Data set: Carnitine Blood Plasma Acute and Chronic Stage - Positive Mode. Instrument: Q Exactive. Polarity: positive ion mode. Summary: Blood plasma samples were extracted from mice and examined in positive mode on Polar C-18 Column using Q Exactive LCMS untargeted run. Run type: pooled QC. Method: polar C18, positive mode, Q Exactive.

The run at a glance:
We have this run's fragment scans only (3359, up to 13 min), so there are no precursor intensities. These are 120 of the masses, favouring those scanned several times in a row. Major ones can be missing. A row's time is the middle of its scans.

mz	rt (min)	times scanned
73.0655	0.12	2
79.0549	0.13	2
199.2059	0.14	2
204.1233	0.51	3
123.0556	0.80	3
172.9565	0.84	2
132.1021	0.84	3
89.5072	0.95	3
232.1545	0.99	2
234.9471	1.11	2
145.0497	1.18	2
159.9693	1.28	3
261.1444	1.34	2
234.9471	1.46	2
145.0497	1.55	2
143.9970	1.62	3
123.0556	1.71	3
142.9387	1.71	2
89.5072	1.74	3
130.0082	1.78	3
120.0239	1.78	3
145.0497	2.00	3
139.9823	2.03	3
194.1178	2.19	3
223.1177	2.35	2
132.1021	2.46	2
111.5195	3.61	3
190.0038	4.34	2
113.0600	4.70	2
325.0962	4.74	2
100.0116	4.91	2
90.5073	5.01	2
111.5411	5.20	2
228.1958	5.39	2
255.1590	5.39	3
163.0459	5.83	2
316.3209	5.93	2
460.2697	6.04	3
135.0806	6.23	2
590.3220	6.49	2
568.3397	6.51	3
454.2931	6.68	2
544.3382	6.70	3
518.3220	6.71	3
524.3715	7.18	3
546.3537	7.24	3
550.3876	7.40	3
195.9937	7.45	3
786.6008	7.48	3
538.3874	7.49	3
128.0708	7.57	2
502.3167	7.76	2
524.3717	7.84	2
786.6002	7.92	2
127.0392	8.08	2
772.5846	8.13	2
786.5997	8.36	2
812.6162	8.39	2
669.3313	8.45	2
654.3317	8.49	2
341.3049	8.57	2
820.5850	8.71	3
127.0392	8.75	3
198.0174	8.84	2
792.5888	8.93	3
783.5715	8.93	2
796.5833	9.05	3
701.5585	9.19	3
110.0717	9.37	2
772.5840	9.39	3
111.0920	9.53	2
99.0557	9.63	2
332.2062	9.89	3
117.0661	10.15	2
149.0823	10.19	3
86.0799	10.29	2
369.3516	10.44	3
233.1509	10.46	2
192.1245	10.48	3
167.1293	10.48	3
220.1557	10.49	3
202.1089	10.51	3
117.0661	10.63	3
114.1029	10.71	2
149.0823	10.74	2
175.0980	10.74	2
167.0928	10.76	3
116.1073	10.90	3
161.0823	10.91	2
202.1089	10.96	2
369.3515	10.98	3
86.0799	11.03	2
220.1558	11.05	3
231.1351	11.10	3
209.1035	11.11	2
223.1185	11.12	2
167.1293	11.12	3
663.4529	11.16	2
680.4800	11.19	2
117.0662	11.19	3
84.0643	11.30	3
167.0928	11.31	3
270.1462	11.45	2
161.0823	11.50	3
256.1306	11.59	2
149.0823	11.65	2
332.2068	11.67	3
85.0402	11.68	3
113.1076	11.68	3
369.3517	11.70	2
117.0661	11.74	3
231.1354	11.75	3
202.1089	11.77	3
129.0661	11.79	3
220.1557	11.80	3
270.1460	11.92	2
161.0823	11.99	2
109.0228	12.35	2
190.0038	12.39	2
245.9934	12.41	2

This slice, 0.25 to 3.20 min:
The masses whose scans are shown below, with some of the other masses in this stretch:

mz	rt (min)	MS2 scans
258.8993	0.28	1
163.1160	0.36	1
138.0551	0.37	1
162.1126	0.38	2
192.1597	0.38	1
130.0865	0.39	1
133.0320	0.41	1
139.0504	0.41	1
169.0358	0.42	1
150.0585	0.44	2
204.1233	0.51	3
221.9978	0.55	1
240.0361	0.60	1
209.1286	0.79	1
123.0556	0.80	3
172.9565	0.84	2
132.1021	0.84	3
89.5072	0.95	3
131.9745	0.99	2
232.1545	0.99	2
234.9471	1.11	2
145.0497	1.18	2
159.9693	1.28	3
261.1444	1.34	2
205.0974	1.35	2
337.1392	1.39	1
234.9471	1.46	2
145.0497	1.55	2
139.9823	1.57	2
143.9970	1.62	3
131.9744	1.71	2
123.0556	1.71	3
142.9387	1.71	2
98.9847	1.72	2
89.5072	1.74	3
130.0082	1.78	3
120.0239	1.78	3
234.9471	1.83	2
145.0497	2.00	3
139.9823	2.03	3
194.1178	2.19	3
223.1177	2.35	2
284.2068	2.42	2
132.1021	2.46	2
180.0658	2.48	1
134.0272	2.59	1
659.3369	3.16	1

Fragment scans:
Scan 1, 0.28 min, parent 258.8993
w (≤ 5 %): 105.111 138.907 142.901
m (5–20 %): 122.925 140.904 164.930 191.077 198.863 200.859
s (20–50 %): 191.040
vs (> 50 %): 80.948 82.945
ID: Likely inorganic or metal-containing ion.

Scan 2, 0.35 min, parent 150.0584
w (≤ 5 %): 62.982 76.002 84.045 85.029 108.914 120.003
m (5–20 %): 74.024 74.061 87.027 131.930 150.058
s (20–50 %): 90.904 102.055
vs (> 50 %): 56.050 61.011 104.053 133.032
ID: Putatively Methionine (C5H11NO2S, [M+H]+): CSCCC(N)C(=O)O Isomers are not excluded. Belongs to Organic acids and derivatives > Carboxylic acids and derivatives.
Peak assignments: 56.050 = C3H6N+ (loss of C2H6O2S); 61.011 = C2H5S+ (loss of C3H7NO2); 74.024 = C2H4NO2+ (loss of C3H8S); 74.061 = C3H8NO+ (loss of C2H4OS); 84.045 = C4H6NO+; 85.029 = C4H5O2+; 87.027 = C4H7S+ (loss of CH5NO2); 102.055 = C4H8NO2+ (loss of CH4S); 104.053 = C4H10NS+ (loss of CH2O2); 133.032 = C5H9O2S+ (loss of NH3); 150.058 = C5H12NO2S+ precursor

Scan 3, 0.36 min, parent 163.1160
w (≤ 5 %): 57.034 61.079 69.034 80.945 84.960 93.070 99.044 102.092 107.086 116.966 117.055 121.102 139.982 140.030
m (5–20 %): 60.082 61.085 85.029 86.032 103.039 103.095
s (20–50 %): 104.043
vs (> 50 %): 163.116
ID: Composition C7H16NO3+; not identified further. What was isolated is the M+1 isotope of that ion.

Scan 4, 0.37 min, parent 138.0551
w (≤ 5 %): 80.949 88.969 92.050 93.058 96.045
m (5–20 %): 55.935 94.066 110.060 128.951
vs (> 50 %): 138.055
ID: Composition C7H8NO2+; not identified further.
Peak assignments: 92.050 = C6H6N+ (loss of CH2O2); 94.066 = C6H8N+ (loss of CO2); 96.045 = C5H6NO+ (loss of C2H2O); 110.060 = C6H8NO+ (loss of CO); 138.055 = C7H8NO2+ precursor

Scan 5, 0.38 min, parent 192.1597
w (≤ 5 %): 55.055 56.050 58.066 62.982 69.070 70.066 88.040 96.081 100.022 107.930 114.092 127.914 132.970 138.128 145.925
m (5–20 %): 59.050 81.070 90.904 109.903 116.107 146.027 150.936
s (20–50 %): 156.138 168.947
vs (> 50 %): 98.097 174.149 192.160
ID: Tentative: Triisopropanolamine (C9H21NO3, [M+H]+), CC(O)CN(CC(C)O)CC(C)O, or a close isomer.
Peak assignments: 59.050 = C3H7O+ (loss of C6H15NO2); 81.070 = C6H9+; 96.081 = C6H10N+; 98.097 = C6H12N+; 114.092 = C6H12NO+; 116.107 = C6H14NO+ (loss of C3H8O2); 138.128 = C9H16N+ (loss of 3 H2O); 156.138 = C9H18NO+ (loss of 2 H2O); 174.149 = C9H20NO2+ (loss of H2O); 192.160 = C9H22NO3+ precursor

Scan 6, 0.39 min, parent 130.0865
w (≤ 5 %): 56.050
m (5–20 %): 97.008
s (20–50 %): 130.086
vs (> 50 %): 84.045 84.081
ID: Composition C6H12NO2+; not identified further. Likely class: Carboxylic acids and derivatives. Possibly formed in the source.
Peak assignments: 84.045 = C4H6NO+ (loss of C2H6O); 84.081 = C5H10N+ (loss of CH2O2); 130.086 = C6H12NO2+ precursor

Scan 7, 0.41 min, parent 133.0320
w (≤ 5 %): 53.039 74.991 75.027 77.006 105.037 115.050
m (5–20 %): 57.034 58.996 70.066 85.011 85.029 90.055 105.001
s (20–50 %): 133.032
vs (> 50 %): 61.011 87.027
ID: Appears at about the same time as scan 2, and together they fit one molecule, C5H11NO2S, as [M+H]+ there and [M+H-NH3]+ here. So this ion is probably C5H9O2S+.
Peak assignments: 57.034 = C3H5O+ (loss of C2H4OS); 58.996 = C2H3S+ (loss of C3H6O2); 61.011 = C2H5S+ (loss of C3H4O2); 74.991 = C2H3OS+ (loss of C3H6O); 75.027 = C3H7S+ (loss of C2H2O2); 77.006 = C2H5OS+ (loss of C3H4O); 85.011 = C4H5S+ (loss of CH4O2); 85.029 = C4H5O2+ (loss of CH4S); 87.027 = C4H7S+ (loss of CH2O2); 105.001 = C3H5O2S+ (loss of C2H4); 105.037 = C4H9OS+ (loss of CO); 133.032 = C5H9O2S+ precursor
Possible structures for C5H8O2S [M+H]+ (probability): 0.42 3-methylsulfanyloxolan-2-one, CSC1CCOC1=O; 0.58 not listed

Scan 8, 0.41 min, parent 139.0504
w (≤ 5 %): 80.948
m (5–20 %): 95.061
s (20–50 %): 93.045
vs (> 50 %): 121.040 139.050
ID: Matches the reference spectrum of Urocanic acid. Formula C6H6N2O2, ion [M+H]+, structure C(=O)(O)C=Cc1cnc[nH]1. Class: Organoheterocyclic compounds > Azoles.
Peak assignments: 93.045 = C5H5N2+ (loss of CH2O2); 95.061 = C5H7N2+ (loss of CO2); 121.040 = C6H5N2O+ (loss of H2O); 139.050 = C6H7N2O2+ precursor

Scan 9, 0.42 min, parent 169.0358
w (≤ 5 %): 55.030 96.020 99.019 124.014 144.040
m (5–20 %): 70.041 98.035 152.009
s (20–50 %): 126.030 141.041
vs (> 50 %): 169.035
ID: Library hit: Uric acid; C5H4N4O3; [M+H]+; O=c1[nH]c(=O)c2[nH]c(=O)[nH]c2[nH]1. No standard was run, so an isomer is possible. Class: Imidazopyrimidines.
Peak assignments: 55.030 = C2H3N2+ (loss of C3H2N2O3); 96.020 = C3H2N3O+ (loss of C2H3NO2); 98.035 = C3H4N3O+ (loss of C2HNO2); 99.019 = C3H3N2O2+ (loss of C2H2N2O); 124.014 = C4H2N3O2+ (loss of CH3NO); 126.030 = C4H4N3O2+ (loss of HNCO); 141.041 = C4H5N4O2+ (loss of CO); 169.035 = C5H5N4O3+ precursor

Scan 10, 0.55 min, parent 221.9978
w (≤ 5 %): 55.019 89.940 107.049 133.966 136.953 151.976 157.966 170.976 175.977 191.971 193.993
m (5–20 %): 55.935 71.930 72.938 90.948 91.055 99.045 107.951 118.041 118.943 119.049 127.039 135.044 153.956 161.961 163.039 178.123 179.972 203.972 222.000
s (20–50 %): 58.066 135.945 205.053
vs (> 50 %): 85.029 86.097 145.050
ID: No formula scored well. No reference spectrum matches.

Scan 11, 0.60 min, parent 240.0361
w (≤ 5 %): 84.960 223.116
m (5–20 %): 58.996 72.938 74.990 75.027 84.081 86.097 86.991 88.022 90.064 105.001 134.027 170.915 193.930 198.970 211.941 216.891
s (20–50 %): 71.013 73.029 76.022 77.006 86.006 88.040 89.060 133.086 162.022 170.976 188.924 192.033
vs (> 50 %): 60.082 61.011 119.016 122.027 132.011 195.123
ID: C7H14NO4S2+; most likely C7H13NO4S2 as [M+H]+. No structure assigned. Likely class: Carboxylic acids and derivatives.
Peak assignments: 58.996 = C2H3S+ (loss of C5H11NO4S); 60.082 = C3H10N+ (loss of C4H4O4S2); 61.011 = C2H5S+ (loss of C5H9NO4S); 71.013 = C3H3O2+ (loss of C4H11NO2S2); 73.029 = C3H5O2+ (loss of C4H9NO2S2); 74.990 = C2H3OS+ (loss of C5H11NO3S); 75.027 = C3H7S+ (loss of C4H7NO4S); 76.022 = C2H6NS+ (loss of C5H8O4S); 77.006 = C2H5OS+ (loss of C5H9NO3S); 84.081 = C5H10N+ (loss of C2H4O4S2); 86.006 = C3H4NS+ (loss of C4H10O4S); 86.097 = C5H12N+ (loss of C2H2O4S2); 86.991 = C3H3OS+ (loss of C4H11NO3S); 88.022 = C3H6NS+ (loss of C4H8O4S); 88.040 = C3H6NO2+ (loss of C4H8O2S2); 89.060 = C4H9O2+ (loss of C3H5NO2S2); 105.001 = C3H5O2S+ (loss of C4H9NO2S); 119.016 = C4H7O2S+ (loss of C3H7NO2S); 122.027 = C3H8NO2S+ (loss of C4H6O2S); 132.011 = C4H6NO2S+ (loss of C3H8O2S); 133.086 = C6H13O3+ (loss of CHNOS2); 134.027 = C4H8NO2S+ (loss of C3H6O2S); 162.022 = C5H8NO3S+ (loss of C2H6OS); 192.033 = C6H10NO4S+ (loss of CH4S)
Possible structures for C7H13NO4S2 [M+H]+ (probability): 0.21 CSC(CC(=O)O)SCC(N)C(=O)O (in silico); 0.79 not listed

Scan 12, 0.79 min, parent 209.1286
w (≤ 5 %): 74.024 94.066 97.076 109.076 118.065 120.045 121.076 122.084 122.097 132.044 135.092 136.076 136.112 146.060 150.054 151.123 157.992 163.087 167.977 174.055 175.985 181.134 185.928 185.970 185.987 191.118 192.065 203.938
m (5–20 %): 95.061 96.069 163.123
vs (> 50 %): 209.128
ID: Level 3: C11H16N2O2 | [M+H]+ | Pilocarpine or isomer | CCC1C(=O)OCC1Cc1cncn1C. (Alkaloids and derivatives).
Peak assignments: 94.066 = C6H8N+ (loss of C5H9NO2); 95.061 = C5H7N2+ (loss of C6H10O2); 97.076 = C5H9N2+ (loss of C6H8O2); 109.076 = C6H9N2+ (loss of C5H8O2); 121.076 = C7H9N2+ (loss of C4H8O2); 122.097 = C8H12N+ (loss of C3H5NO2); 135.092 = C8H11N2+ (loss of C3H6O2); 136.112 = C9H14N+ (loss of C2H3NO2); 151.123 = C9H15N2+ (loss of C2H2O2); 163.123 = C10H15N2+ (loss of CH2O2); 181.134 = C10H17N2O+ (loss of CO); 191.118 = C11H15N2O+ (loss of H2O); 209.128 = C11H17N2O2+ precursor

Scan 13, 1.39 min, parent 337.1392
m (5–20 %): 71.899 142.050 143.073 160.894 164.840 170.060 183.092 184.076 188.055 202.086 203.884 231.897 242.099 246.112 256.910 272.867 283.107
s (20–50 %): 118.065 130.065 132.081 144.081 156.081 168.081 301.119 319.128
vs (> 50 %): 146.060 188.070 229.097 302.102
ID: C16H21N2O6+; most likely C16H20N2O6 as [M+H]+. No structure assigned.
Peak assignments: 118.065 = C8H8N+; 130.065 = C9H8N+; 132.081 = C9H10N+; 142.050 = C6H8NO3+ (loss of C10H13NO3); 144.081 = C10H10N+ (loss of C6H11NO6); 146.060 = C9H8NO+ (loss of C7H13NO5); 156.081 = C11H10N+ (loss of C5H11NO6); 168.081 = C12H10N+ (loss of C4H11NO6); 170.060 = C11H8NO+ (loss of C5H13NO5); 183.092 = C12H11N2+ (loss of C4H10O6); 184.076 = C12H10NO+ (loss of C4H11NO5); 188.055 = C7H10NO5+ (loss of C9H11NO); 188.070 = C11H10NO2+ (loss of C5H11NO4); 229.097 = C13H13N2O2+ (loss of C3H8O4); 246.112 = C14H16NO3+ (loss of C2H5NO3); 301.119 = C16H17N2O4+ (loss of 2 H2O); 302.102 = C16H16NO5+ (loss of H2O + NH3)
Possible structures for C16H20N2O6 [M+H]+ (probability): 0.08 NC(Cc1cn(C2OCC(O)C(O)C2O)c2ccccc12)C(=O)O; 0.08 NC(Cc1c(C2OCC(O)C(O)C2O)[nH]c2ccccc12)C(=O)O; 0.05 NC(Cc1cn(C2OC(CO)C(O)C2O)c2ccccc12)C(=O)O (in silico); 0.05 O=C(O)C1Cc2c([nH]c3ccccc23)C(C(O)C(O)C(O)CO)N1; 0.74 not listed

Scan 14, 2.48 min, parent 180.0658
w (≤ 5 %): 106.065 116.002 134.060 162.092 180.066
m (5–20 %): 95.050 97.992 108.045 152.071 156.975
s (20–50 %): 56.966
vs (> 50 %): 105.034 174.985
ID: Composition C9H10NO3+; not identified further. Likely class: Benzene and substituted derivatives.
Peak assignments: 95.050 = C6H7O+ (loss of C3H3NO2); 105.034 = C7H5O+ (loss of C2H5NO2); 108.045 = C6H6NO+ (loss of C3H4O2); 152.071 = C8H10NO2+ (loss of CO); 180.066 = C9H10NO3+ precursor

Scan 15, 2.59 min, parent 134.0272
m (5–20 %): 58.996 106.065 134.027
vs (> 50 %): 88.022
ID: [M+H]+, C4H7NO2S, O=C(O)C1CSCN1, Thiazolidine-4-carboxylic acid [level 2]. Belongs to Organic acids and derivatives / Carboxylic acids and derivatives.
Peak assignments: 58.996 = C2H3S+ (loss of C2H5NO2); 88.022 = C3H6NS+ (loss of CH2O2); 134.027 = C4H8NO2S+ precursor

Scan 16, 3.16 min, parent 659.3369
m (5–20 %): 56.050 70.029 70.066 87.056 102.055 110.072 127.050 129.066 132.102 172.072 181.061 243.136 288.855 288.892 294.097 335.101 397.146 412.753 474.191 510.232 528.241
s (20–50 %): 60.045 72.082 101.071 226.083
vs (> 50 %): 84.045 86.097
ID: Tentative composition C27H47N8O11+.
Peak assignments: 56.050 = C3H6N+; 60.045 = C2H6NO+; 70.029 = C3H4NO+; 70.066 = C4H8N+; 72.082 = C4H10N+; 84.045 = C4H6NO+; 86.097 = C5H12N+; 87.056 = C3H7N2O+; 101.071 = C4H9N2O+; 102.055 = C4H8NO2+; 110.072 = C5H8N3+; 127.050 = C5H7N2O2+; 129.066 = C5H9N2O2+; 132.102 = C6H14NO2+; 172.072 = C6H10N3O3+; 181.061 = C8H9N2O3+; 226.083 = C9H12N3O4+; 510.232 = C21H32N7O8+ (loss of C6H15NO3); 528.241 = C21H34N7O9+ (loss of C6H13NO2)
Possible structures for C27H46N8O11 [M+H]+ (probability): 0.06 CC(C)C(NC(=O)C(CCC(N)=O)NC(=O)CNC(=O)C(NC(=O)C(CCC(N)=O)NC(=O)C(N)CCC(=O)O)C(C)C)C(=O)O; 0.05 CCC(C)C(NC(=O)CNC(=O)C(CCC(=O)O)NC(=O)C(C)NC(=O)CNC(=O)C(CC(N)=O)NC(=O)C(N)C(C)C)C(=O)O; 0.04 CC(C)CC(NC(=O)C(CC(C)C)NC(=O)C(CC(=O)O)NC(=O)C(CC(N)=O)NC(=O)C(N)CCC(N)=O)C(=O)NCC(=O)O (in silico); 0.03 CCC(C)C(NC(=O)C(CCC(N)=O)NC(=O)CN)C(=O)NC(CC(=O)O)C(=O)NC(CCC(N)=O)C(=O)NC(C(=O)O)C(C)C; 0.82 not listed

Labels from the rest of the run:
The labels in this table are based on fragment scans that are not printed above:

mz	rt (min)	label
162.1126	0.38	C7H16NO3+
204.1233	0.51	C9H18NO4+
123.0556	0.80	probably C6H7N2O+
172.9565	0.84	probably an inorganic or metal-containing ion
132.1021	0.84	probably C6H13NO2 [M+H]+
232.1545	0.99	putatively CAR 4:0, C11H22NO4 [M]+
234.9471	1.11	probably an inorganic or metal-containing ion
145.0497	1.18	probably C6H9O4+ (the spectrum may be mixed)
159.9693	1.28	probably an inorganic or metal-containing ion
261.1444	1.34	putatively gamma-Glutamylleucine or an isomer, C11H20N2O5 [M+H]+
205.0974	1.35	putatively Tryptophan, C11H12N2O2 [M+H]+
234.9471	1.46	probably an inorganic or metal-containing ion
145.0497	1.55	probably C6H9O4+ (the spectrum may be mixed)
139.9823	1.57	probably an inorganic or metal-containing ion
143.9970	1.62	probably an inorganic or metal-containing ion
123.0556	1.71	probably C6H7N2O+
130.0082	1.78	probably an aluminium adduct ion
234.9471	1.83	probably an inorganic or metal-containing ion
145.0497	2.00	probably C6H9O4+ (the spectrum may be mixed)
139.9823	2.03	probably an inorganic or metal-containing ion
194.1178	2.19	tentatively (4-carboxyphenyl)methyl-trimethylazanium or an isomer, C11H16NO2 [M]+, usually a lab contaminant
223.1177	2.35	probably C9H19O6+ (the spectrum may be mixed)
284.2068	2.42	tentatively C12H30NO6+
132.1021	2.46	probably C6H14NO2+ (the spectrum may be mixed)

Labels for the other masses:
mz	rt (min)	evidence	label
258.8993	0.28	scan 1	probably an inorganic or metal-containing ion
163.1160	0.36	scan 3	perhaps an isotope peak of C7H16NO3+
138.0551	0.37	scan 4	C7H8NO2+
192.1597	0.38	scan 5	tentatively Triisopropanolamine or an isomer, C9H21NO3 [M+H]+, usually a lab contaminant
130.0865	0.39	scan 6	C6H12NO2+
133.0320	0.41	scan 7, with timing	probably [M+H-NH3]+ of the molecule that gives 150.0585 (putatively Methionine)
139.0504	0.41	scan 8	putatively Urocanic acid, C6H6N2O2 [M+H]+
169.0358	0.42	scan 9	putatively Uric acid, C5H4N4O3 [M+H]+
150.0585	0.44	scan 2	putatively Methionine, C5H11NO2S [M+H]+
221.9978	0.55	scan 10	unknown
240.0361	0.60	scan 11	probably C7H13NO4S2 [M+H]+
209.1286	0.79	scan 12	tentatively Pilocarpine or an isomer, C11H16N2O2 [M+H]+
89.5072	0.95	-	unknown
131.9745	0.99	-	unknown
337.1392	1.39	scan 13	probably C16H20N2O6 [M+H]+
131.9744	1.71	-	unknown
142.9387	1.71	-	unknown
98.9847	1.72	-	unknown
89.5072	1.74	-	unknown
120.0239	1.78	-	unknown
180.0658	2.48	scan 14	C9H10NO3+
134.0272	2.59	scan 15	putatively Thiazolidine-4-carboxylic acid, C4H7NO2S [M+H]+
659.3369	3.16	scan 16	tentatively C27H47N8O11+

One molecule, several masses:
- At 0.44 min, 2 masses probably come from one molecule, putatively Methionine (C5H11NO2S): 150.0585 [M+H]+ and 133.0320 [M+H-NH3]+.